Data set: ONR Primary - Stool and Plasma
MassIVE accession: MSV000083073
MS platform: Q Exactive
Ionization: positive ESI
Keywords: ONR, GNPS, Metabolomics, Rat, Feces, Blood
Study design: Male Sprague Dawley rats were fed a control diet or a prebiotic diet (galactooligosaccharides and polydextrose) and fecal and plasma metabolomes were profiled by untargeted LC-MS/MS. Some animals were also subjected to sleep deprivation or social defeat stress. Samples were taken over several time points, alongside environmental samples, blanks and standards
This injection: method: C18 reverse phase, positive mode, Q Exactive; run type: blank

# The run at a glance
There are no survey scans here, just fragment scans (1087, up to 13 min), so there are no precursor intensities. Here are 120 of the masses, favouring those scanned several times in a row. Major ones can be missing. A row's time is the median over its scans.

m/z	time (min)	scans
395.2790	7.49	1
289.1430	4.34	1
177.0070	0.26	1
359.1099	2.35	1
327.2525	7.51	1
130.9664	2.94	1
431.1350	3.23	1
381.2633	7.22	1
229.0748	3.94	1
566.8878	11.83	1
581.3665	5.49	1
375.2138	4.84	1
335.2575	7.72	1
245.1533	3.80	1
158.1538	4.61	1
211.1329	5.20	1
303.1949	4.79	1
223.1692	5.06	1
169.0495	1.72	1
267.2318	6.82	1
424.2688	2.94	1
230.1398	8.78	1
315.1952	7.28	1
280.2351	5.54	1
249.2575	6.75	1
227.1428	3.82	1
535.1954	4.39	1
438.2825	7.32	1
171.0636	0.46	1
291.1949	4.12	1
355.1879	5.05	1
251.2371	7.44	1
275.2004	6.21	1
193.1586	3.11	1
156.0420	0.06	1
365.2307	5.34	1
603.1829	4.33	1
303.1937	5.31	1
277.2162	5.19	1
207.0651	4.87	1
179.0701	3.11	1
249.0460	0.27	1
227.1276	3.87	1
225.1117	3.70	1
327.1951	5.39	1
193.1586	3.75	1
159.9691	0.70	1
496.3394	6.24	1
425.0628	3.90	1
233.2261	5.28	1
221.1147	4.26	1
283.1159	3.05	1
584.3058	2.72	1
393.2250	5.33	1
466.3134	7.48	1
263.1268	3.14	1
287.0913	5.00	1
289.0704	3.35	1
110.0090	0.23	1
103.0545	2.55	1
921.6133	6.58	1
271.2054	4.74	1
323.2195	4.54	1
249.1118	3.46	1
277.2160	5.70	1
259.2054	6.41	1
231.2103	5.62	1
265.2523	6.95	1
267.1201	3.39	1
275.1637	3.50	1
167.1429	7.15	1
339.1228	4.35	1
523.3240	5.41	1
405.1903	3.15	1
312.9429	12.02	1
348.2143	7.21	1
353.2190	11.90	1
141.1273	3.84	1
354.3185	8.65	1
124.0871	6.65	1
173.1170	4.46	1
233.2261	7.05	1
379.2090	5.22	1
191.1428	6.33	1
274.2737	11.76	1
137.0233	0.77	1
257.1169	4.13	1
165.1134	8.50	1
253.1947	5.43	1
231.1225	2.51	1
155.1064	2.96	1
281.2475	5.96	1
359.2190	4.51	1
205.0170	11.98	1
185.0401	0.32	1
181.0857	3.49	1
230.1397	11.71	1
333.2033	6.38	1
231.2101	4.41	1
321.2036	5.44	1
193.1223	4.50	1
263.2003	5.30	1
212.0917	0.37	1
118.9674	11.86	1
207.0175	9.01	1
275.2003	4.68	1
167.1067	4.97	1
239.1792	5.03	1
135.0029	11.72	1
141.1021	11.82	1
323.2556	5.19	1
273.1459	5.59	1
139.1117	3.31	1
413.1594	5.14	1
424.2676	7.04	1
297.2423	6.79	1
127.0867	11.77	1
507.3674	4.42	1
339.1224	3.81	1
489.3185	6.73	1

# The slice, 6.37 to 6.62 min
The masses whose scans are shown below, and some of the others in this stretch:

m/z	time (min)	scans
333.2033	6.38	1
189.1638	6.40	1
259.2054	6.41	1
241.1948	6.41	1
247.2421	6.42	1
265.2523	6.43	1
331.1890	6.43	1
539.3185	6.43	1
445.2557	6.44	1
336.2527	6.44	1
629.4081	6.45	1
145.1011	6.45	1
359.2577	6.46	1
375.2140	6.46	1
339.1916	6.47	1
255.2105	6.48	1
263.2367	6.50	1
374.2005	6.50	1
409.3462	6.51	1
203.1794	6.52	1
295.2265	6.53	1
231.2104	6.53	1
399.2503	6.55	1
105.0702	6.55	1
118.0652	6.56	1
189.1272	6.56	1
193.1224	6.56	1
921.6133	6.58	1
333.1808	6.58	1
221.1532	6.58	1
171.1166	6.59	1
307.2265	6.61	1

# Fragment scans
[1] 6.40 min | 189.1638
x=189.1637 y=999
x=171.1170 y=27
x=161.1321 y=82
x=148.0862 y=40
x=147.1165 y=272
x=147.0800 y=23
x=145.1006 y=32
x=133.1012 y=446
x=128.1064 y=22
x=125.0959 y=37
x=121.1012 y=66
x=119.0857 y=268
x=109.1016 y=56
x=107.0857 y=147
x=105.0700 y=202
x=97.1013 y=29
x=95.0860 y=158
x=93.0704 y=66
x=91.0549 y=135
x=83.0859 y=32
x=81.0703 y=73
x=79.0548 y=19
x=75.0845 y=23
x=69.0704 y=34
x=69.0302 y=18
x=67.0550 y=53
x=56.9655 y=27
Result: Ion formula C14H21+; adduct and structure open.
Peak assignments:
  67.0550 C5H7+
  69.0704 C5H9+
  79.0548 C6H7+
  81.0703 C6H9+
  83.0859 C6H11+
  91.0549 C7H7+ loss of C7H14
  93.0704 C7H9+ loss of C7H12
  95.0860 C7H11+ loss of C7H10
  97.1013 C7H13+ loss of C7H8
  105.0700 C8H9+ loss of C6H12
  107.0857 C8H11+ loss of C6H10
  109.1016 C8H13+ loss of C6H8
  119.0857 C9H11+ loss of C5H10
  121.1012 C9H13+ loss of C5H8
  133.1012 C10H13+ loss of C4H8
  145.1006 C11H13+ loss of C3H8
  147.1165 C11H15+ loss of C3H6
  161.1321 C12H17+ loss of C2H4
  189.1637 precursor

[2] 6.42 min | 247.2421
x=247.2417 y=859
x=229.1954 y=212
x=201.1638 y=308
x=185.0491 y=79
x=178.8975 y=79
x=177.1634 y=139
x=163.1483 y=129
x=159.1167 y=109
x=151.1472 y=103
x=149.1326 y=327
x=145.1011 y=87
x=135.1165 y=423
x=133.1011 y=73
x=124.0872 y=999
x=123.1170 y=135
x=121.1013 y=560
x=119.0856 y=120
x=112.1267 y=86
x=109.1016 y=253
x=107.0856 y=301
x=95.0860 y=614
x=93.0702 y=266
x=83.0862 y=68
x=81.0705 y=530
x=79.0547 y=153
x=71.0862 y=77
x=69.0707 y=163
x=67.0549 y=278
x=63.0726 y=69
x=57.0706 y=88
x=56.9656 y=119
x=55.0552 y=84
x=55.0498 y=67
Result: Ion formula C18H31+; adduct and structure open.
Candidates, with the chance of each:
  octadeca-7,9,12-trien-6-ol, CCCCCC=CCC=CC=CC(O)CCCCC as [M+H-H2O]+ 16%
  octadeca-9,12,15-trien-8-ol, CCC=CCC=CCC=CC(O)CCCCCCC as [M+H-H2O]+ 8%
  octadeca-3,6,9,12-tetraene, CCC=CCC=CCC=CCC=CCCCCC as [M+H]+ 6%
  other 70%
Peak assignments:
  55.0552 C4H7+
  57.0706 C4H9+
  67.0549 C5H7+
  69.0707 C5H9+
  71.0862 C5H11+
  79.0547 C6H7+
  81.0705 C6H9+
  83.0862 C6H11+
  93.0702 C7H9+
  95.0860 C7H11+
  107.0856 C8H11+
  109.1016 C8H13+
  119.0856 C9H11+
  121.1013 C9H13+
  123.1170 C9H15+
  133.1011 C10H13+
  135.1165 C10H15+
  149.1326 C11H17+ loss of C7H14
  163.1483 C12H19+ loss of C6H12
  177.1634 C13H21+ loss of C5H10
  247.2417 precursor

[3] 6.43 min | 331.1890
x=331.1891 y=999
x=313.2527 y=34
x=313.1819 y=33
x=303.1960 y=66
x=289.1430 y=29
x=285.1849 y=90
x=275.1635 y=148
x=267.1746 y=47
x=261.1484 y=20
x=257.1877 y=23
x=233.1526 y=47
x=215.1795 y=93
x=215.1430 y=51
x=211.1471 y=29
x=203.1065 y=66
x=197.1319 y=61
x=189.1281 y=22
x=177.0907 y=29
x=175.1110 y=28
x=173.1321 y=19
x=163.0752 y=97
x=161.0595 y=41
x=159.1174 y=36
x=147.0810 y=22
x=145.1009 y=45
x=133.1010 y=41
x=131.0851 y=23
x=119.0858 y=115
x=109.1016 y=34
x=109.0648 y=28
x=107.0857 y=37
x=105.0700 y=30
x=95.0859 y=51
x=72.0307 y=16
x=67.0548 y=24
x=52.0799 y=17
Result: Ion formula probably C20H27O4+.
Peak assignments:
  67.0548 C5H7+
  95.0859 C7H11+
  105.0700 C8H9+
  107.0857 C8H11+
  109.0648 C7H9O+
  109.1016 C8H13+
  119.0858 C9H11+
  131.0851 C10H11+
  133.1010 C10H13+
  145.1009 C11H13+
  147.0810 C10H11O+
  159.1174 C12H15+
  161.0595 C10H9O2+
  163.0752 C10H11O2+
  173.1321 C13H17+
  177.0907 C11H13O2+
  189.1281 C13H17O+
  203.1065 C13H15O2+
  215.1430 C15H19O+
  215.1795 C16H23+
  261.1484 C16H21O3+ loss of C4H6O
  267.1746 C19H23O+ loss of CH2O2 + H2O
  285.1849 C19H25O2+ loss of CH2O2
  303.1960 C19H27O3+ loss of CO
  331.1891 precursor

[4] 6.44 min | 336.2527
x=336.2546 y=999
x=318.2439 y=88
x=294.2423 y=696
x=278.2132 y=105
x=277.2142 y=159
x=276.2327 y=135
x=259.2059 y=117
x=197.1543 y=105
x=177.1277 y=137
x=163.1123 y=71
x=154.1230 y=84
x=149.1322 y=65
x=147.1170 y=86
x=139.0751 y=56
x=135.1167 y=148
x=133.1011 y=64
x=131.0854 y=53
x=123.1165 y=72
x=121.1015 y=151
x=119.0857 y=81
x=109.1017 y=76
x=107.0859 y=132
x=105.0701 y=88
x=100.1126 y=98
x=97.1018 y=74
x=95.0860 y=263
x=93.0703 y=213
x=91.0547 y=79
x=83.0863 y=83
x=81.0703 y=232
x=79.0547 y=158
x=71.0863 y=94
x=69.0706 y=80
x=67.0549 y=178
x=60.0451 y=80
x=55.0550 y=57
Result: Ion formula C20H34NO3+; adduct and structure open.
Peak assignments:
  55.0550 C4H7+
  60.0451 C2H6NO+
  67.0549 C5H7+
  69.0706 C5H9+
  71.0863 C5H11+
  79.0547 C6H7+
  81.0703 C6H9+
  83.0863 C6H11+
  91.0547 C7H7+
  93.0703 C7H9+
  95.0860 C7H11+
  97.1018 C7H13+
  100.1126 C6H14N+
  105.0701 C8H9+
  107.0859 C8H11+
  109.1017 C8H13+
  119.0857 C9H11+
  121.1015 C9H13+
  123.1165 C9H15+
  131.0854 C10H11+
  133.1011 C10H13+
  135.1167 C10H15+
  139.0751 C8H11O2+
  147.1170 C11H15+
  149.1322 C11H17+
  154.1230 C9H16NO+
  163.1123 C11H15O+
  177.1277 C12H17O+
  197.1543 C12H21O2+
  259.2059 C18H27O+ loss of C2H7NO2
  276.2327 C18H30NO+ loss of C2H4O2
  318.2439 C20H32NO2+ loss of H2O
  336.2546 precursor

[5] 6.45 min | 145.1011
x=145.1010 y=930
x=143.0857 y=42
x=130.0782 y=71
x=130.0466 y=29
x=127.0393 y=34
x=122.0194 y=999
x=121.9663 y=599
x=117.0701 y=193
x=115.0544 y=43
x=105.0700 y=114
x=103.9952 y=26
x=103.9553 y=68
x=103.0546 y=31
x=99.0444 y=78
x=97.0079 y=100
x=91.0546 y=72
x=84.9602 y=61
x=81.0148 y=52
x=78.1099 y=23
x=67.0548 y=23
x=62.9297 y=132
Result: Ion formula probably C11H13+. Possibly formed in the source. Some main peaks are unassigned, so the spectrum may be mixed.

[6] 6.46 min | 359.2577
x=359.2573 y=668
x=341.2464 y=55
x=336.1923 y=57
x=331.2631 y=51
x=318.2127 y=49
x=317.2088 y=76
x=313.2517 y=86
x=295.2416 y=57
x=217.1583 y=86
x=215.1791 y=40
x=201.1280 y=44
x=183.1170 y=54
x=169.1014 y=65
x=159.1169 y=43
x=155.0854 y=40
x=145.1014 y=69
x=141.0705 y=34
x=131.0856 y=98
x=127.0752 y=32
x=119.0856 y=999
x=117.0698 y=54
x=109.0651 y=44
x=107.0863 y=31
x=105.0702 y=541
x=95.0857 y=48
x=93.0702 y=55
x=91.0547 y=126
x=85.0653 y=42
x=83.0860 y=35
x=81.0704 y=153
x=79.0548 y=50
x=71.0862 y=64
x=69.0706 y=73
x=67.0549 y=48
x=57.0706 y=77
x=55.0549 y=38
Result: Ion formula C23H35O3+; adduct and structure open.
Peak assignments:
  57.0706 C4H9+
  67.0549 C5H7+
  69.0706 C5H9+
  71.0862 C5H11+
  79.0548 C6H7+
  81.0704 C6H9+
  85.0653 C5H9O+
  91.0547 C7H7+
  93.0702 C7H9+
  95.0857 C7H11+
  105.0702 C8H9+
  109.0651 C7H9O+
  117.0698 C9H9+
  119.0856 C9H11+
  131.0856 C10H11+
  145.1014 C11H13+
  159.1169 C12H15+
  169.1014 C13H13+
  183.1170 C14H15+
  201.1280 C14H17O+
  217.1583 C15H21O+
  331.2631 C22H35O2+ loss of CO
  359.2573 precursor

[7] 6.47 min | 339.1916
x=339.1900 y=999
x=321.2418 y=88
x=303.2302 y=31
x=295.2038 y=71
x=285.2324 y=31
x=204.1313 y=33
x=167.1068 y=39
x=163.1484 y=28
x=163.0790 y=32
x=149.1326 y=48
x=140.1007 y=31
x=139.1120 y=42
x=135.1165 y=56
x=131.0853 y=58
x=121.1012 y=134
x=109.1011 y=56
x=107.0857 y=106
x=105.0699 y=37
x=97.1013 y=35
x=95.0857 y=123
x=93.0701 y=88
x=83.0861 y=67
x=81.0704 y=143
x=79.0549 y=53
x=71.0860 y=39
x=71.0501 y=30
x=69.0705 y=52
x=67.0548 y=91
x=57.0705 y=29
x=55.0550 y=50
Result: Losses from the precursor: CO2 to 295.2038. Low-mass fragments fit 163.1484 C12H19+, 149.1326 C11H17+, 139.1120 C9H15O+, 131.0853 C10H11+, 121.1012 C9H13+, 109.1011 C8H13+, 107.0857 C8H11+, 105.0699 C8H9+, 97.1013 C7H13+, 95.0857 C7H11+, 93.0701 C7H9+, 83.0861 C6H11+, 81.0704 C6H9+, 71.0860 C5H11+, 69.0705 C5H9+, 67.0548 C5H7+. Formula candidates: C17H27N2O5+, score 0.12. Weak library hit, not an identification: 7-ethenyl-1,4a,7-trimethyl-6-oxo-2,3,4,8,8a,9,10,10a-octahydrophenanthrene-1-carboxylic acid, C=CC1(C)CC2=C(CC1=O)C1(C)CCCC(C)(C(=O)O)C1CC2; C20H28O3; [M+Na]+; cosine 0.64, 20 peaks.

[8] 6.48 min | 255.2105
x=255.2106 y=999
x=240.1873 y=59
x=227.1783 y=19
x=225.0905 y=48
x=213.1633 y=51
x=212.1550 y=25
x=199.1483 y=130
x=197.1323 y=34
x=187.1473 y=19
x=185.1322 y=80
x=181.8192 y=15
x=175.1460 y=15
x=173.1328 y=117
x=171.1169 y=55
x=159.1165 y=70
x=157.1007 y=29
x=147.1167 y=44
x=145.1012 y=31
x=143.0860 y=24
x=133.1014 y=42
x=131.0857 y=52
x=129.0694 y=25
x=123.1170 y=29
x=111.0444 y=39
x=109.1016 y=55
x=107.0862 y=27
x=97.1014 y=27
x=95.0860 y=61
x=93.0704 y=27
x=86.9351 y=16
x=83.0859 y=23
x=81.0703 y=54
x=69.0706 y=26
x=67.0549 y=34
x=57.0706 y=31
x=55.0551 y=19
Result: Ion formula C19H27+; adduct and structure open.
Peak assignments:
  55.0551 C4H7+
  57.0706 C4H9+
  67.0549 C5H7+
  69.0706 C5H9+
  81.0703 C6H9+
  83.0859 C6H11+
  93.0704 C7H9+
  95.0860 C7H11+
  97.1014 C7H13+
  107.0862 C8H11+
  109.1016 C8H13+
  123.1170 C9H15+
  129.0694 C10H9+
  131.0857 C10H11+
  133.1014 C10H13+
  143.0860 C11H11+
  145.1012 C11H13+
  147.1167 C11H15+
  157.1007 C12H13+ loss of C7H14
  159.1165 C12H15+ loss of C7H12
  171.1169 C13H15+ loss of C6H12
  173.1328 C13H17+ loss of C6H10
  185.1322 C14H17+ loss of C5H10
  197.1323 C15H17+ loss of C4H10
  199.1483 C15H19+ loss of C4H8
  213.1633 C16H21+ loss of C3H6
  240.1873 C18H24+•
  255.2106 precursor

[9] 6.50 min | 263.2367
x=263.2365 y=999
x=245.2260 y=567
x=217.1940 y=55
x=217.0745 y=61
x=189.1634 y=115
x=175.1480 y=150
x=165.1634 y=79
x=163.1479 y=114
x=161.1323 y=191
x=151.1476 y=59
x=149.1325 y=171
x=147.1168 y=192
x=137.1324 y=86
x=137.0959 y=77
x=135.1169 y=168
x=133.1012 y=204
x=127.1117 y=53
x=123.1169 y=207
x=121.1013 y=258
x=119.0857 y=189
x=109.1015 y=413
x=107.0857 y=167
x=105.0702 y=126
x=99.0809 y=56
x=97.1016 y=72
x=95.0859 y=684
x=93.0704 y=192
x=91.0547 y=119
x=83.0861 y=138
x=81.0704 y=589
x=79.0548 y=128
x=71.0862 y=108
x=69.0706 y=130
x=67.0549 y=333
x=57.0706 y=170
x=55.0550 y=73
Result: Ion formula C18H31O+; adduct and structure open. Class: Fatty Acyls.
Peak assignments:
  55.0550 C4H7+
  57.0706 C4H9+
  67.0549 C5H7+
  69.0706 C5H9+
  71.0862 C5H11+
  79.0548 C6H7+
  81.0704 C6H9+
  83.0861 C6H11+
  91.0547 C7H7+
  93.0704 C7H9+
  95.0859 C7H11+
  97.1016 C7H13+
  99.0809 C6H11O+
  105.0702 C8H9+
  107.0857 C8H11+
  109.1015 C8H13+
  119.0857 C9H11+
  121.1013 C9H13+
  123.1169 C9H15+
  127.1117 C8H15O+
  133.1012 C10H13+
  135.1169 C10H15+
  137.0959 C9H13O+
  137.1324 C10H17+
  147.1168 C11H15+
  149.1325 C11H17+
  151.1476 C11H19+
  161.1323 C12H17+
  163.1479 C12H19+
  165.1634 C12H21+ loss of C6H10O
  175.1480 C13H19+ loss of C5H12O
  189.1634 C14H21+ loss of C4H10O
  245.2260 C18H29+ loss of H2O
  263.2365 precursor

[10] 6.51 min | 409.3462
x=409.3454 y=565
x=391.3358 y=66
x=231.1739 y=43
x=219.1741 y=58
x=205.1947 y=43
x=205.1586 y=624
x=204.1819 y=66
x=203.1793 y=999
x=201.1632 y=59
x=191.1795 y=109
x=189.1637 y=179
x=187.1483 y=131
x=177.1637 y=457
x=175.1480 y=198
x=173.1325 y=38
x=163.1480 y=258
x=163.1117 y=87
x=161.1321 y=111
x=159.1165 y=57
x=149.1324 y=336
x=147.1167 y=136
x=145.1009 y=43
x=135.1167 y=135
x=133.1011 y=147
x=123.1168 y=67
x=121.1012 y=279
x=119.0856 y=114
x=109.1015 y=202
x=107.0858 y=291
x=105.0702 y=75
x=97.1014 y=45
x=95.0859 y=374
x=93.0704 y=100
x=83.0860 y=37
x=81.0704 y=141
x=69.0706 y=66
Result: Ion formula C29H45O+; adduct and structure open. Class: Prenol lipids.
Candidates for C29H44O [M+H]+, with the chance of each:
  24-Norursa-3,12-dien-11-one, CC1=CCCC2(C)C1CCC1(C)C2C(=O)C=C2C3C(C)C(C)CCC3(C)CCC21C 10%
  CC1(C)CCC2=C(C1)C1=CCC3C4(C)CCC(=O)C(C)(C)C4CCC3(C)C1(C)CC2 (in silico) 3%
  other 87%
Peak assignments:
  69.0706 C5H9+
  81.0704 C6H9+
  93.0704 C7H9+
  95.0859 C7H11+
  97.1014 C7H13+
  105.0702 C8H9+
  107.0858 C8H11+
  109.1015 C8H13+
  119.0856 C9H11+
  121.1012 C9H13+
  123.1168 C9H15+
  133.1011 C10H13+
  135.1167 C10H15+
  145.1009 C11H13+
  147.1167 C11H15+
  149.1324 C11H17+
  159.1165 C12H15+
  161.1321 C12H17+
  163.1117 C11H15O+
  163.1480 C12H19+
  175.1480 C13H19+
  177.1637 C13H21+
  187.1483 C14H19+
  189.1637 C14H21+
  191.1795 C14H23+
  201.1632 C15H21+
  203.1793 C15H23+
  205.1586 C14H21O+
  205.1947 C15H25+
  219.1741 C15H23O+
  231.1739 C16H23O+
  391.3358 C29H43+ loss of H2O
  409.3454 precursor

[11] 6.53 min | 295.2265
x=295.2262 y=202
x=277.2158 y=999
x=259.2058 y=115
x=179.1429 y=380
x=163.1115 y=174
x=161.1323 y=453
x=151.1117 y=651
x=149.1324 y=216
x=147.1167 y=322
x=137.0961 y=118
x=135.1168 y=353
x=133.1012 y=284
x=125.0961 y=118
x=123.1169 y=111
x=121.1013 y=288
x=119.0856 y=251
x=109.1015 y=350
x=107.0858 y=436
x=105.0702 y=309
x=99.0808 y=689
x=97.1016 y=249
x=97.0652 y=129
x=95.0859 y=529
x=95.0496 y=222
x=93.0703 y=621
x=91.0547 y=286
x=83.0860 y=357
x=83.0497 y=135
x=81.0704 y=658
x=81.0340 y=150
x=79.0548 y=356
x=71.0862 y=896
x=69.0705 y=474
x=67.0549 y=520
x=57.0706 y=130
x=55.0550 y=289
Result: Ion formula C18H31O3+; adduct and structure open.
Peak assignments:
  55.0550 C4H7+
  57.0706 C4H9+
  67.0549 C5H7+
  69.0705 C5H9+
  71.0862 C5H11+
  79.0548 C6H7+
  81.0340 C5H5O+
  81.0704 C6H9+
  83.0497 C5H7O+
  83.0860 C6H11+
  91.0547 C7H7+
  93.0703 C7H9+
  95.0496 C6H7O+
  95.0859 C7H11+
  97.0652 C6H9O+
  97.1016 C7H13+
  99.0808 C6H11O+
  105.0702 C8H9+
  107.0858 C8H11+
  109.1015 C8H13+
  119.0856 C9H11+
  121.1013 C9H13+
  123.1169 C9H15+
  125.0961 C8H13O+
  133.1012 C10H13+
  135.1168 C10H15+
  137.0961 C9H13O+
  147.1167 C11H15+
  149.1324 C11H17+
  151.1117 C10H15O+
  161.1323 C12H17+
  163.1115 C11H15O+
  179.1429 C12H19O+
  259.2058 C18H27O+ loss of 2 H2O
  277.2158 C18H29O2+ loss of H2O
  295.2262 precursor

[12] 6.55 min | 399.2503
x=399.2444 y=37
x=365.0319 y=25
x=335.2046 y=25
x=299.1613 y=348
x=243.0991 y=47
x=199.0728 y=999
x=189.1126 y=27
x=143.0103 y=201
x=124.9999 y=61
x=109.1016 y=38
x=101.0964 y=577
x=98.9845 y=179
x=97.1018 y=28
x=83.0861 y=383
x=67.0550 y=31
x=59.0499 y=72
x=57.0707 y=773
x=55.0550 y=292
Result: [M+H]+ of C18H39O7P: Tri(butoxyethyl)phosphate, CCCCOCCOP(=O)(OCCOCCCC)OCCOCCCC. Class: Organic phosphoric acids and derivatives.
Candidates for C18H39O7P [M+H]+, with the chance of each:
  Tri(butoxyethyl)phosphate, CCCCOCCOP(=O)(OCCOCCCC)OCCOCCCC 97%
  other 3%
Peak assignments:
  55.0550 C4H7+
  57.0707 C4H9+
  59.0499 C3H7O+
  83.0861 C6H11+
  98.9845 H4O4P+
  101.0964 C6H13O+
  124.9999 C2H6O4P+
  143.0103 C2H8O5P+
  199.0728 C6H16O5P+
  243.0991 C8H20O6P+

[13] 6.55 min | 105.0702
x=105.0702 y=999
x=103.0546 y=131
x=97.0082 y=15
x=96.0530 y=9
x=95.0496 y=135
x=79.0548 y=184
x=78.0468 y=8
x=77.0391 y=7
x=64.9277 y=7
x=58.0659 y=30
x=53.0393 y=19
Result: Ion formula C8H9+; adduct and structure open.

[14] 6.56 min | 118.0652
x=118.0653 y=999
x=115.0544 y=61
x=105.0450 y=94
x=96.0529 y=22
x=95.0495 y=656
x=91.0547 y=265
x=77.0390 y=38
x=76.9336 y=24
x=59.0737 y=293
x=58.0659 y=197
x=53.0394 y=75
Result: Ion formula C8H8N+; adduct and structure open.

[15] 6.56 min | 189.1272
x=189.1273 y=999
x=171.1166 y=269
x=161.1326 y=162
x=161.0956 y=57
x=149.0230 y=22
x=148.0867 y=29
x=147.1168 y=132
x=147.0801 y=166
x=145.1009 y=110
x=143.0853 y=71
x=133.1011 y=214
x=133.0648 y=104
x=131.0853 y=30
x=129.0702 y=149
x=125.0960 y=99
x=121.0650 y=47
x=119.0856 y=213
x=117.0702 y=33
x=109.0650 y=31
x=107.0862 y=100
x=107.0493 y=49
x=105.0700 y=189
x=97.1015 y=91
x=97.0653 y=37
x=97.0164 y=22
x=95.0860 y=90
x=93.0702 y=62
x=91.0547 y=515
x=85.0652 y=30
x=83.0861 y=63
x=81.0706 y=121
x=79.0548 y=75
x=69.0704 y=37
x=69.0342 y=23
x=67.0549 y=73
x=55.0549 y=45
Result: Ion formula C13H17O+; adduct and structure open.
Peak assignments:
  55.0549 C4H7+
  67.0549 C5H7+
  69.0342 C4H5O+
  69.0704 C5H9+
  79.0548 C6H7+
  81.0706 C6H9+
  83.0861 C6H11+
  85.0652 C5H9O+
  91.0547 C7H7+ loss of C6H10O
  93.0702 C7H9+ loss of C6H8O
  95.0860 C7H11+ loss of C6H6O
  97.0653 C6H9O+ loss of C7H8
  97.1015 C7H13+ loss of C6H4O
  105.0700 C8H9+ loss of C5H8O
  107.0493 C7H7O+ loss of C6H10
  107.0862 C8H11+ loss of C5H6O
  109.0650 C7H9O+ loss of C6H8
  117.0702 C9H9+ loss of C4H8O
  119.0856 C9H11+ loss of C4H6O
  121.0650 C8H9O+ loss of C5H8
  125.0960 C8H13O+ loss of C5H4
  129.0702 C10H9+ loss of C3H8O
  131.0853 C10H11+ loss of C3H6O
  133.0648 C9H9O+ loss of C4H8
  133.1011 C10H13+ loss of C3H4O
  143.0853 C11H11+ loss of C2H6O
  145.1009 C11H13+ loss of C2H4O
  147.0801 C10H11O+ loss of C3H6
  147.1168 C11H15+ loss of C2H2O
  161.0956 C11H13O+ loss of C2H4
  161.1326 C12H17+ loss of CO
  171.1166 C13H15+ loss of H2O
  189.1273 precursor

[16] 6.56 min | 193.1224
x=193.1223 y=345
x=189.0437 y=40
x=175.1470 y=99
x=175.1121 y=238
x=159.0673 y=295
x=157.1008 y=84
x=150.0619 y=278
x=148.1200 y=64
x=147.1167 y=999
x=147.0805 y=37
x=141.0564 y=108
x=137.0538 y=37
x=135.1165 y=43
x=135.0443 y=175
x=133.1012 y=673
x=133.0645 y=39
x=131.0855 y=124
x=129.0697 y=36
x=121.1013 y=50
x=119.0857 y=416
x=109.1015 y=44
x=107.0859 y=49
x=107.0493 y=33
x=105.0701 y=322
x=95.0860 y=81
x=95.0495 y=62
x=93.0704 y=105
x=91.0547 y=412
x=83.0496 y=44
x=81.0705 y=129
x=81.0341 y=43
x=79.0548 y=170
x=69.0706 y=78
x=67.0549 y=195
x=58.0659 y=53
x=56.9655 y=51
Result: Ion formula C12H17O2+; adduct and structure open.
Peak assignments:
  67.0549 C5H7+
  69.0706 C5H9+
  79.0548 C6H7+
  81.0341 C5H5O+
  81.0705 C6H9+
  83.0496 C5H7O+
  91.0547 C7H7+
  93.0704 C7H9+
  95.0495 C6H7O+ loss of C6H10O
  95.0860 C7H11+ loss of C5H6O2
  105.0701 C8H9+ loss of C4H8O2
  107.0859 C8H11+ loss of C4H6O2
  109.1015 C8H13+ loss of C4H4O2
  119.0857 C9H11+ loss of C3H6O2
  121.1013 C9H13+ loss of C3H4O2
  131.0855 C10H11+ loss of C2H6O2
  133.1012 C10H13+ loss of C2H4O2
  135.0443 C8H7O2+ loss of C4H10
  135.1165 C10H15+ loss of C2H2O2
  147.1167 C11H15+ loss of CH2O2
  157.1008 C12H13+ loss of 2 H2O
  175.1121 C12H15O+ loss of H2O
  193.1223 precursor

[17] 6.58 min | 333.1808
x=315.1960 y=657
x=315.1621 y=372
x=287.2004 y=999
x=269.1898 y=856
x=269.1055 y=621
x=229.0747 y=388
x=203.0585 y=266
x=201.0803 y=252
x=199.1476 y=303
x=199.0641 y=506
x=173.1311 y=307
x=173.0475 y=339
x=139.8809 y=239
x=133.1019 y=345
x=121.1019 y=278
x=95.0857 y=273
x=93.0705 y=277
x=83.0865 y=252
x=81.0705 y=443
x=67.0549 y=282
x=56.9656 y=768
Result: Low-mass fragments fit 133.1019 C10H13+, 121.1019 C9H13+, 95.0857 C7H11+, 93.0705 C7H9+, 81.0705 C6H9+.

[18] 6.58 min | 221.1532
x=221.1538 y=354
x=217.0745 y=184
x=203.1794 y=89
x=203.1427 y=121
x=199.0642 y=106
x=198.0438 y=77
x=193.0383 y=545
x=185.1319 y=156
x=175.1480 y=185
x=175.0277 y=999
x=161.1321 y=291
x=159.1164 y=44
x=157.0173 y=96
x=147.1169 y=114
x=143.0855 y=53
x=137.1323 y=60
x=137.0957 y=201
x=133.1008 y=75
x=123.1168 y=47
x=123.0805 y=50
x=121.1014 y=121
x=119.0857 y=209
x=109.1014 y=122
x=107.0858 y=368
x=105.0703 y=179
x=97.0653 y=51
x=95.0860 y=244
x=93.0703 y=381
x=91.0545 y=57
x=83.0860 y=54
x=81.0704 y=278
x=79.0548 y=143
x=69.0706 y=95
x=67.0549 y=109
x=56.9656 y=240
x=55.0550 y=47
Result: Ion formula C14H21O2+; adduct and structure open.
Peak assignments:
  55.0550 C4H7+
  67.0549 C5H7+
  69.0706 C5H9+
  79.0548 C6H7+
  81.0704 C6H9+
  83.0860 C6H11+
  91.0545 C7H7+
  93.0703 C7H9+
  95.0860 C7H11+
  97.0653 C6H9O+
  105.0703 C8H9+
  107.0858 C8H11+
  109.1014 C8H13+
  119.0857 C9H11+
  121.1014 C9H13+
  123.0805 C8H11O+ loss of C6H10O
  123.1168 C9H15+ loss of C5H6O2
  133.1008 C10H13+ loss of C4H8O2
  137.0957 C9H13O+ loss of C5H8O
  137.1323 C10H17+ loss of C4H4O2
  143.0855 C11H11+
  147.1169 C11H15+ loss of C3H6O2
  159.1164 C12H15+ loss of C2H6O2
  161.1321 C12H17+ loss of C2H4O2
  175.1480 C13H19+ loss of CH2O2
  185.1319 C14H17+ loss of 2 H2O
  203.1427 C14H19O+ loss of H2O
  221.1538 precursor

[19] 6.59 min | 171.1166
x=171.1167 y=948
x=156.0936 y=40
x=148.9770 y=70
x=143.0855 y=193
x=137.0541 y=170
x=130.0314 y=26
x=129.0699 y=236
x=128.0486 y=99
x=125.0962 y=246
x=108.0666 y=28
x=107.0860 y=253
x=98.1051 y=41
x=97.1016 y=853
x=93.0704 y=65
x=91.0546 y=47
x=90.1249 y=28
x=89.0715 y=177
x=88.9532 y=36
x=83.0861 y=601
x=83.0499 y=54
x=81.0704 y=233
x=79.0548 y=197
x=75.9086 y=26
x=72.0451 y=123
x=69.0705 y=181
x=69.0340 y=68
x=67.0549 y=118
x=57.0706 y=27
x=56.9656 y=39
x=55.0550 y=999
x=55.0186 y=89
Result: Ion formula probably C13H15+.
Peak assignments:
  55.0550 C4H7+
  67.0549 C5H7+
  69.0705 C5H9+
  79.0548 C6H7+ loss of C7H8
  81.0704 C6H9+ loss of C7H6
  83.0861 C6H11+ loss of C7H4
  91.0546 C7H7+ loss of C6H8
  93.0704 C7H9+ loss of C6H6
  107.0860 C8H11+ loss of C5H4
  129.0699 C10H9+ loss of C3H6
  143.0855 C11H11+ loss of C2H4
  171.1167 precursor

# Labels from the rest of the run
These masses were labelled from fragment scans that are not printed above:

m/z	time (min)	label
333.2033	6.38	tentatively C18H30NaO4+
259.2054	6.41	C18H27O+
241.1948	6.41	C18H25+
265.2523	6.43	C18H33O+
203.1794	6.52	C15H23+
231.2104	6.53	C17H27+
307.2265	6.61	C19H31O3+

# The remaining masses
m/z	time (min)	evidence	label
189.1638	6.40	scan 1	C14H21+
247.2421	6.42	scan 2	C18H31+
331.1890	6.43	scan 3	tentatively C20H27O4+
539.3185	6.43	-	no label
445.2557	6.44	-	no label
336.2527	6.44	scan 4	C20H34NO3+
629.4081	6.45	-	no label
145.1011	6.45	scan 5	tentatively C11H13+ (the spectrum may be mixed)
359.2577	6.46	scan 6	C23H35O3+
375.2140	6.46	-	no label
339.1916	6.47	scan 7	no label
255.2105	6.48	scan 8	C19H27+
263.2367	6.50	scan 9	C18H31O+
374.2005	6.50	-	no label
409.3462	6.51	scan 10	C29H45O+
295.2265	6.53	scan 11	C18H31O3+
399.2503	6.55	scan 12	Tri(butoxyethyl)phosphate, C18H39O7P [M+H]+, usually a lab contaminant
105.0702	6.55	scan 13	probably C8H9+
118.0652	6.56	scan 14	probably C8H8N+
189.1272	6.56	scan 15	C13H17O+
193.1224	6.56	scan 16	C12H17O2+
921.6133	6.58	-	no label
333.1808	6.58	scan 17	no label
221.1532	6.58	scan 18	C14H21O2+
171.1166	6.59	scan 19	tentatively C13H15+